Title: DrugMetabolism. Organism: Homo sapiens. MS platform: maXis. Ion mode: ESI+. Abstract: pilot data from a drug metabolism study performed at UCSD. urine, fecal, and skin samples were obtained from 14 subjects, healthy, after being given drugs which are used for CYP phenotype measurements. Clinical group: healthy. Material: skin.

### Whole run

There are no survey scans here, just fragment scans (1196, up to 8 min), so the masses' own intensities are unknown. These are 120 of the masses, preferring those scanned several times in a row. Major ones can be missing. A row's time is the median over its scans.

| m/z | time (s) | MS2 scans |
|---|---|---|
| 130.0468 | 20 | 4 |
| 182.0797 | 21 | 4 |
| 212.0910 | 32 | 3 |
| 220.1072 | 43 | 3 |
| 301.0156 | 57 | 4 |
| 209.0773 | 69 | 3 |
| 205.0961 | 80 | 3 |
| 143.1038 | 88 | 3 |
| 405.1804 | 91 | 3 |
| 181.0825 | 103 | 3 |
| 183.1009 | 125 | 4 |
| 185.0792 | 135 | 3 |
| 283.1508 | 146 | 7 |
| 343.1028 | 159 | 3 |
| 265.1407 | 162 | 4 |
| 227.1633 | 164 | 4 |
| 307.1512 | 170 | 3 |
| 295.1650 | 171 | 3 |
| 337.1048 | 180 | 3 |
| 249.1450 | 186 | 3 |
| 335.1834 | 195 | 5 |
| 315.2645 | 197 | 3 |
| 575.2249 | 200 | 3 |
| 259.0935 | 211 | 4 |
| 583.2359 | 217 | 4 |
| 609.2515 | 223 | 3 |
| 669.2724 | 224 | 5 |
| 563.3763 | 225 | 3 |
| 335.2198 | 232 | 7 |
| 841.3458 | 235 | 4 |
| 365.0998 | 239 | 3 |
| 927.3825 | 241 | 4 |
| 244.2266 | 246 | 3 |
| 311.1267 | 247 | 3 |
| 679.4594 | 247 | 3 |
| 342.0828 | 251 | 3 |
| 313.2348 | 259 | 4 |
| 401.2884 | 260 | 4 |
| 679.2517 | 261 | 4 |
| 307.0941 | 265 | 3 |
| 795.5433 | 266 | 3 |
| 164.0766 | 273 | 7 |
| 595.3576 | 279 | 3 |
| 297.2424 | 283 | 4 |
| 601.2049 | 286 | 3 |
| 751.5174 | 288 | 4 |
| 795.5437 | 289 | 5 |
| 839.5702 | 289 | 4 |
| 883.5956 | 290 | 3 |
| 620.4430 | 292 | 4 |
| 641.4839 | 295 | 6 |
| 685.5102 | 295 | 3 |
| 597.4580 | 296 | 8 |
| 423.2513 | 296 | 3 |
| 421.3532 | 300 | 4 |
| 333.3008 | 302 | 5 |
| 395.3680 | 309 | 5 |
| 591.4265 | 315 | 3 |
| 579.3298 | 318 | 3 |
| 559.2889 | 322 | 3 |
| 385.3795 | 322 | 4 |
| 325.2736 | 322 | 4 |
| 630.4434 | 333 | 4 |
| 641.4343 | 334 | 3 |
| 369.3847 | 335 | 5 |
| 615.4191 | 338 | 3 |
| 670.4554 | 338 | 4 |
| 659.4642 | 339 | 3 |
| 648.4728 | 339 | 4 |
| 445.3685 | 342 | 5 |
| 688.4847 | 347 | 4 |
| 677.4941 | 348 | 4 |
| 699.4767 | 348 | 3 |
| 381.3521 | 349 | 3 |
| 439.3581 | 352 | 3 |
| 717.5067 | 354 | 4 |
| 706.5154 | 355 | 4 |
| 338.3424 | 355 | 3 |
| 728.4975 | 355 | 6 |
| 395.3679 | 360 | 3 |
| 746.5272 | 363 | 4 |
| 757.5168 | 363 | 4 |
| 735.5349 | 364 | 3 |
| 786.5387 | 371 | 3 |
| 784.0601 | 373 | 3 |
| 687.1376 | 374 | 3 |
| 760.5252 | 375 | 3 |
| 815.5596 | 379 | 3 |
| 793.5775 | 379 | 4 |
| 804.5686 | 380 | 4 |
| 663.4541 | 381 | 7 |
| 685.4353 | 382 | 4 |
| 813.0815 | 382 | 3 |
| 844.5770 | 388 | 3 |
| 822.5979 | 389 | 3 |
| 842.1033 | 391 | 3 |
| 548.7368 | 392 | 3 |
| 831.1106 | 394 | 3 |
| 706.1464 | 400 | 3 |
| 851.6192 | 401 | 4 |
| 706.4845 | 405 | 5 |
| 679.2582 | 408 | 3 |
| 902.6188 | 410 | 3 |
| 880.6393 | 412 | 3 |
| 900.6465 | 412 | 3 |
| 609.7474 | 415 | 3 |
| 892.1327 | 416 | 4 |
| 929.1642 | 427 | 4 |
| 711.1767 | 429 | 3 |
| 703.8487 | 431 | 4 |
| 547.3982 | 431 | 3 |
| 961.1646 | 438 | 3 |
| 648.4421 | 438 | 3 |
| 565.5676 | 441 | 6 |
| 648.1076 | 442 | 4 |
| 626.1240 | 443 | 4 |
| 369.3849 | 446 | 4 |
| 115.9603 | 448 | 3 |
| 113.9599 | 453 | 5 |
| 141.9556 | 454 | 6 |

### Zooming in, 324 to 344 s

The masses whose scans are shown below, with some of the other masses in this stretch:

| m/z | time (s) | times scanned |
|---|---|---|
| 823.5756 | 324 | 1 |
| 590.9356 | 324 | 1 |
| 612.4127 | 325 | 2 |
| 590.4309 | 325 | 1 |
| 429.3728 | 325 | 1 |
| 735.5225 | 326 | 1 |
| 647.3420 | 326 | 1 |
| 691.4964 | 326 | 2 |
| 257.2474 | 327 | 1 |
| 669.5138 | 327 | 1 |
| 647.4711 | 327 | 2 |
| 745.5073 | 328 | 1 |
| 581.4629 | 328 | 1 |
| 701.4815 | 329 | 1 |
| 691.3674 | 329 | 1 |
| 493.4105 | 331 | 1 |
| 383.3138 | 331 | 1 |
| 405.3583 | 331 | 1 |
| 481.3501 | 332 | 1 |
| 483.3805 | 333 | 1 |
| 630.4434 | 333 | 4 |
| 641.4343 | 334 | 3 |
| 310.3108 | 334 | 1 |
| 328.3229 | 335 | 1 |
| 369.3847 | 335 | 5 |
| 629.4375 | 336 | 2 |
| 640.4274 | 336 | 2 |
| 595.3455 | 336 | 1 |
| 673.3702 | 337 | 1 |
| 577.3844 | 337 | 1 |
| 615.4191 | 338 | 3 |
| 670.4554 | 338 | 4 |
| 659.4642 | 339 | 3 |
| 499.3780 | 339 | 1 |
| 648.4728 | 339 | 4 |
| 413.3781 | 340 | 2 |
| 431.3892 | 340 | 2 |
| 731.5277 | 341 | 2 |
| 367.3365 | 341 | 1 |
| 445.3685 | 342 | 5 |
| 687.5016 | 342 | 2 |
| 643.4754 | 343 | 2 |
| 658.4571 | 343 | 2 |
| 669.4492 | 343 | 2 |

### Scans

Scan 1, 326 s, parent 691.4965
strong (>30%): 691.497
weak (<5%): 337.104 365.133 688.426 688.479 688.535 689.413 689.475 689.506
Tentative composition C35H72NaO11+. This ion alone may not settle the call.

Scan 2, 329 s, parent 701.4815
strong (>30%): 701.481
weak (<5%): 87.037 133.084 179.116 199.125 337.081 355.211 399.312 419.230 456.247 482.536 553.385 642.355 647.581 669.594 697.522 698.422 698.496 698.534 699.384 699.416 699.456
Tentative composition C36H70NaO11+. This scan alone may not settle the call.

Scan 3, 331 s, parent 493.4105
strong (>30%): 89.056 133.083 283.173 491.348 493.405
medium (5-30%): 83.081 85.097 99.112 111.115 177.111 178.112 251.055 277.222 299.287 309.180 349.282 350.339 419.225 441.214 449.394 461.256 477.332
Composition C27H57O7+; not identified further. This scan alone may not settle the call. Some main peaks are unassigned, so the spectrum may be mixed.

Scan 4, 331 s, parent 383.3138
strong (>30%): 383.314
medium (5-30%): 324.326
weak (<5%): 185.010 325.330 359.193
Tentative composition C21H44NaO4+. This ion alone may not settle the call.

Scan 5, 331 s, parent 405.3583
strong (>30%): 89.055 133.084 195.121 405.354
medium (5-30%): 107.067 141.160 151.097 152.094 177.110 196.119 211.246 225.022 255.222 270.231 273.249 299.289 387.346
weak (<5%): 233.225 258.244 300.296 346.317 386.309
Ion C23H49O5+, likely [M+H]+ of C23H48O5; structure open. This scan alone may not settle the call.
Fragment ions: 405.354: C23H49O5+ (precursor) | 387.346: C23H47O4+ | 195.121: C8H19O5+ | 151.097: C6H15O4+

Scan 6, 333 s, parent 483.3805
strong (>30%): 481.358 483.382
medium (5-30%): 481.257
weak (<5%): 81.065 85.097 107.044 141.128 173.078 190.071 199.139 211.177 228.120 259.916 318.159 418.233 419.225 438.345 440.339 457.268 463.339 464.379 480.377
Tentative composition C30H52NaO3+. This scan alone may not settle the call.

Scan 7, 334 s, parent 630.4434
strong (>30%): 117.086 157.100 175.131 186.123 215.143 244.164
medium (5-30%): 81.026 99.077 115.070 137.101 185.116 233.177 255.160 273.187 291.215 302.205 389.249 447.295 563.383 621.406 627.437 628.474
Tentative composition C36H60N3O6+. This spectrum alone may not be enough to confirm it.
Fragment ions: 563.383: C35H51N2O4+ | 302.205: C14H28N3O4+ | 291.215: C15H31O5+ | 244.164: C11H22N3O3+ | 215.143: C15H19O+ | 186.123: C8H16N3O2+ | 185.116: C10H17O3+ | 157.100: C12H13+

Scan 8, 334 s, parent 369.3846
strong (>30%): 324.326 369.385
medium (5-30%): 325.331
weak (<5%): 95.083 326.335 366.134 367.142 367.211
Tentative composition C23H49N2O+. This scan alone may not settle the call.
Fragment ions: 369.385: C23H49N2O+ (precursor) | 324.326: C21H42NO+
Structure candidates for C23H48N2O [M+H]+, most likely first: Stearamidopropyl dimethylamine, CCCCCCCCCCCCCCCCCC(=O)NCCCN(C)C 20% | N-[3-(dimethylamino)propyl]-16-methylheptadecanamide, CC(C)CCCCCCCCCCCCCCC(=O)NCCCN(C)C 9% | something else 71%

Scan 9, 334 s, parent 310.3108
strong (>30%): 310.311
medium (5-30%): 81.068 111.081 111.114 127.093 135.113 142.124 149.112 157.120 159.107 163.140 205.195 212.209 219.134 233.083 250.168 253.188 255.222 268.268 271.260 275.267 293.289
Tentative composition C20H40NO+. This scan alone may not settle the call.

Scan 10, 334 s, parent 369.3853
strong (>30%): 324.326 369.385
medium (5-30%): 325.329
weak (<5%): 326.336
Tentatively Stearamidopropyl dimethylamine, CCCCCCCCCCCCCCCCCC(=O)NCCCN(C)C or a related isomer (C23H48N2O, [M+H]+). Class: Fatty Acyls.
Fragment ions: 369.385: C23H49N2O+ (precursor) | 324.326: C21H42NO+
Structure candidates for C23H48N2O [M+H]+, most likely first: Stearamidopropyl dimethylamine, CCCCCCCCCCCCCCCCCC(=O)NCCCN(C)C 48% | something else 52%

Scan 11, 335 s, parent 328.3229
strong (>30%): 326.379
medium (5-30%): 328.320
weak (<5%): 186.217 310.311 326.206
Tentative composition C20H42NO2+. Some main peaks are unassigned, so the spectrum may be mixed.

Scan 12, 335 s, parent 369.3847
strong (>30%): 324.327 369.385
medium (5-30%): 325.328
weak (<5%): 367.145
Tentatively Stearamidopropyl dimethylamine, CCCCCCCCCCCCCCCCCC(=O)NCCCN(C)C or a related isomer (C23H48N2O, [M+H]+). Class: Fatty Acyls.
Fragment ions: 369.385: C23H49N2O+ (precursor) | 324.327: C21H42NO+
Structure candidates for C23H48N2O [M+H]+, most likely first: Stearamidopropyl dimethylamine, CCCCCCCCCCCCCCCCCC(=O)NCCCN(C)C 48% | something else 52%

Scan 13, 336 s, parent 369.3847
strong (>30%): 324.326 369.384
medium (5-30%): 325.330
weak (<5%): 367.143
Tentatively Stearamidopropyl dimethylamine, CCCCCCCCCCCCCCCCCC(=O)NCCCN(C)C or a related isomer (C23H48N2O, [M+H]+). Class: Fatty Acyls.
Fragment ions: 369.384: C23H49N2O+ (precursor) | 324.326: C21H42NO+
Structure candidates for C23H48N2O [M+H]+, most likely first: Stearamidopropyl dimethylamine, CCCCCCCCCCCCCCCCCC(=O)NCCCN(C)C 48% | something else 52%

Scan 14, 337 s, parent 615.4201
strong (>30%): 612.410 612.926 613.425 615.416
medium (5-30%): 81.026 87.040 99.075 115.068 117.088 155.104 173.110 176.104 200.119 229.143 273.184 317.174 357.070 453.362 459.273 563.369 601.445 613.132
Mass differences fit C6H10O5 to 453.362.

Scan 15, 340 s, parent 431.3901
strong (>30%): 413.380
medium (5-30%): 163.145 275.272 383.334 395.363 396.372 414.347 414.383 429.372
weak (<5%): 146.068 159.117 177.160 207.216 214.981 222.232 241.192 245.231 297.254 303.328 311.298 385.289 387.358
Tentative composition C29H51O2+.
Fragment ions: 413.380: C29H49O+ | 395.363: C29H47+ | 275.272: C20H35+ | 159.117: C12H15+

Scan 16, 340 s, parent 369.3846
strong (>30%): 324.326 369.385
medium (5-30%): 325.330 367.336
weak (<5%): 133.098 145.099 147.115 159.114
[M+H]+ of C23H48N2O; probably Stearamidopropyl dimethylamine, CCCCCCCCCCCCCCCCCC(=O)NCCCN(C)C or a near isomer. Class: Fatty Acyls.
Fragment ions: 369.385: C23H49N2O+ (precursor) | 324.326: C21H42NO+

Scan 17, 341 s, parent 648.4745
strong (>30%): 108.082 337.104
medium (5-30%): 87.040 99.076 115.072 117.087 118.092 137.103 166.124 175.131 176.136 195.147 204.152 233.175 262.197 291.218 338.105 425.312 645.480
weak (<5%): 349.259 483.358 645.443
Low-mass fragments fit 166.124 C10H16NO+, 108.082 C7H10N+.

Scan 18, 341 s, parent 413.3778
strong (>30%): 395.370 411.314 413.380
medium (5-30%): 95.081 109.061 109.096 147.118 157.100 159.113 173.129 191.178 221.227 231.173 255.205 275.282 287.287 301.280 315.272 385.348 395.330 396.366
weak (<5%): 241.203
Tentative composition C29H49O+.

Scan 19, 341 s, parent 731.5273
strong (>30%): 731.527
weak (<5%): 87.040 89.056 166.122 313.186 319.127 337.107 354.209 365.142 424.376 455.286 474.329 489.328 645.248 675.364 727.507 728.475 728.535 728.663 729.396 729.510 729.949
Tentative composition C38H76NaO11+. This ion alone may not settle the call.

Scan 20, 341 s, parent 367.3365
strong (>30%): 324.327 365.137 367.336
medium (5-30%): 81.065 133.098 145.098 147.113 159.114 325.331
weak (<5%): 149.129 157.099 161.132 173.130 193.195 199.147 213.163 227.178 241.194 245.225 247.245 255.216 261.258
Tentative composition C27H43+. This scan alone may not settle the call. Some main peaks are unassigned, so the spectrum may be mixed.

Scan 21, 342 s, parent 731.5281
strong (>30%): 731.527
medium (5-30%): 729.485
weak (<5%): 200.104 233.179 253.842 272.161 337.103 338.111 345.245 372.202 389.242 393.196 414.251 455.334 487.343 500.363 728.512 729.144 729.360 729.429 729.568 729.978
Tentative composition C38H76NaO11+. This ion alone may not settle the call.

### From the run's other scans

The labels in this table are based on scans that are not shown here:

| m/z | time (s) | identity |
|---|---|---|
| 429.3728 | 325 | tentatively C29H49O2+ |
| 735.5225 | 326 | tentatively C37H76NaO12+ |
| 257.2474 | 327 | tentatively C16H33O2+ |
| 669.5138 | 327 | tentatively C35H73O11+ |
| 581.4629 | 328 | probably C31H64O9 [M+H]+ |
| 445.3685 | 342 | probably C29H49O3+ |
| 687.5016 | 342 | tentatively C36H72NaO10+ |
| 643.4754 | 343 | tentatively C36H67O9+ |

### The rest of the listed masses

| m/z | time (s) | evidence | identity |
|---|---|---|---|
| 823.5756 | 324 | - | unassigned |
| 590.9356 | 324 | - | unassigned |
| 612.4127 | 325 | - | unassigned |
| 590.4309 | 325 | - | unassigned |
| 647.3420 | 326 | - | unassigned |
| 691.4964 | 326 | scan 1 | tentatively C35H72NaO11+ |
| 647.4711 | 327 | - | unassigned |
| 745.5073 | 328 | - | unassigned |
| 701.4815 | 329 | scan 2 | tentatively C36H70NaO11+ |
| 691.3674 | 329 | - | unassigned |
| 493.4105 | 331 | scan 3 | probably C27H57O7+ (the spectrum may be mixed) |
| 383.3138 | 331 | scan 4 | tentatively C21H44NaO4+ |
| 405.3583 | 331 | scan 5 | probably C23H48O5 [M+H]+ |
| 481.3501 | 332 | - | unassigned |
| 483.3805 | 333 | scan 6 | tentatively C30H52NaO3+ |
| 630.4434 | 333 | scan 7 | tentatively C36H60N3O6+ |
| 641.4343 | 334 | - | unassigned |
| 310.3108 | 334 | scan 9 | tentatively C20H40NO+ |
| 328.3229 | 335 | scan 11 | tentatively C20H42NO2+ (the spectrum may be mixed) |
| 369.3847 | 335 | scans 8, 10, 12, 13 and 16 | likely Stearamidopropyl dimethylamine or an isomer, C23H48N2O [M+H]+, usually a lab contaminant |
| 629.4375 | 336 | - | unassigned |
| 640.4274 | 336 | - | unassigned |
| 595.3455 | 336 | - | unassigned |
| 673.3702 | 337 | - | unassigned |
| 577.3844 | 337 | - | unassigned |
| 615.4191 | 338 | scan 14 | unassigned |
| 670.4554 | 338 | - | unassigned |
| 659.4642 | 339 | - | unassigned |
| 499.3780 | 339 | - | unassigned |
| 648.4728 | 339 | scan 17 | unassigned |
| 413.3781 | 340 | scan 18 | tentatively C29H49O+ |
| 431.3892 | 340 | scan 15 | tentatively C29H51O2+ |
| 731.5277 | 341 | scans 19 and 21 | tentatively C38H76NaO11+ |
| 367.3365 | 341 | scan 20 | tentatively C27H43+ (the spectrum may be mixed) |
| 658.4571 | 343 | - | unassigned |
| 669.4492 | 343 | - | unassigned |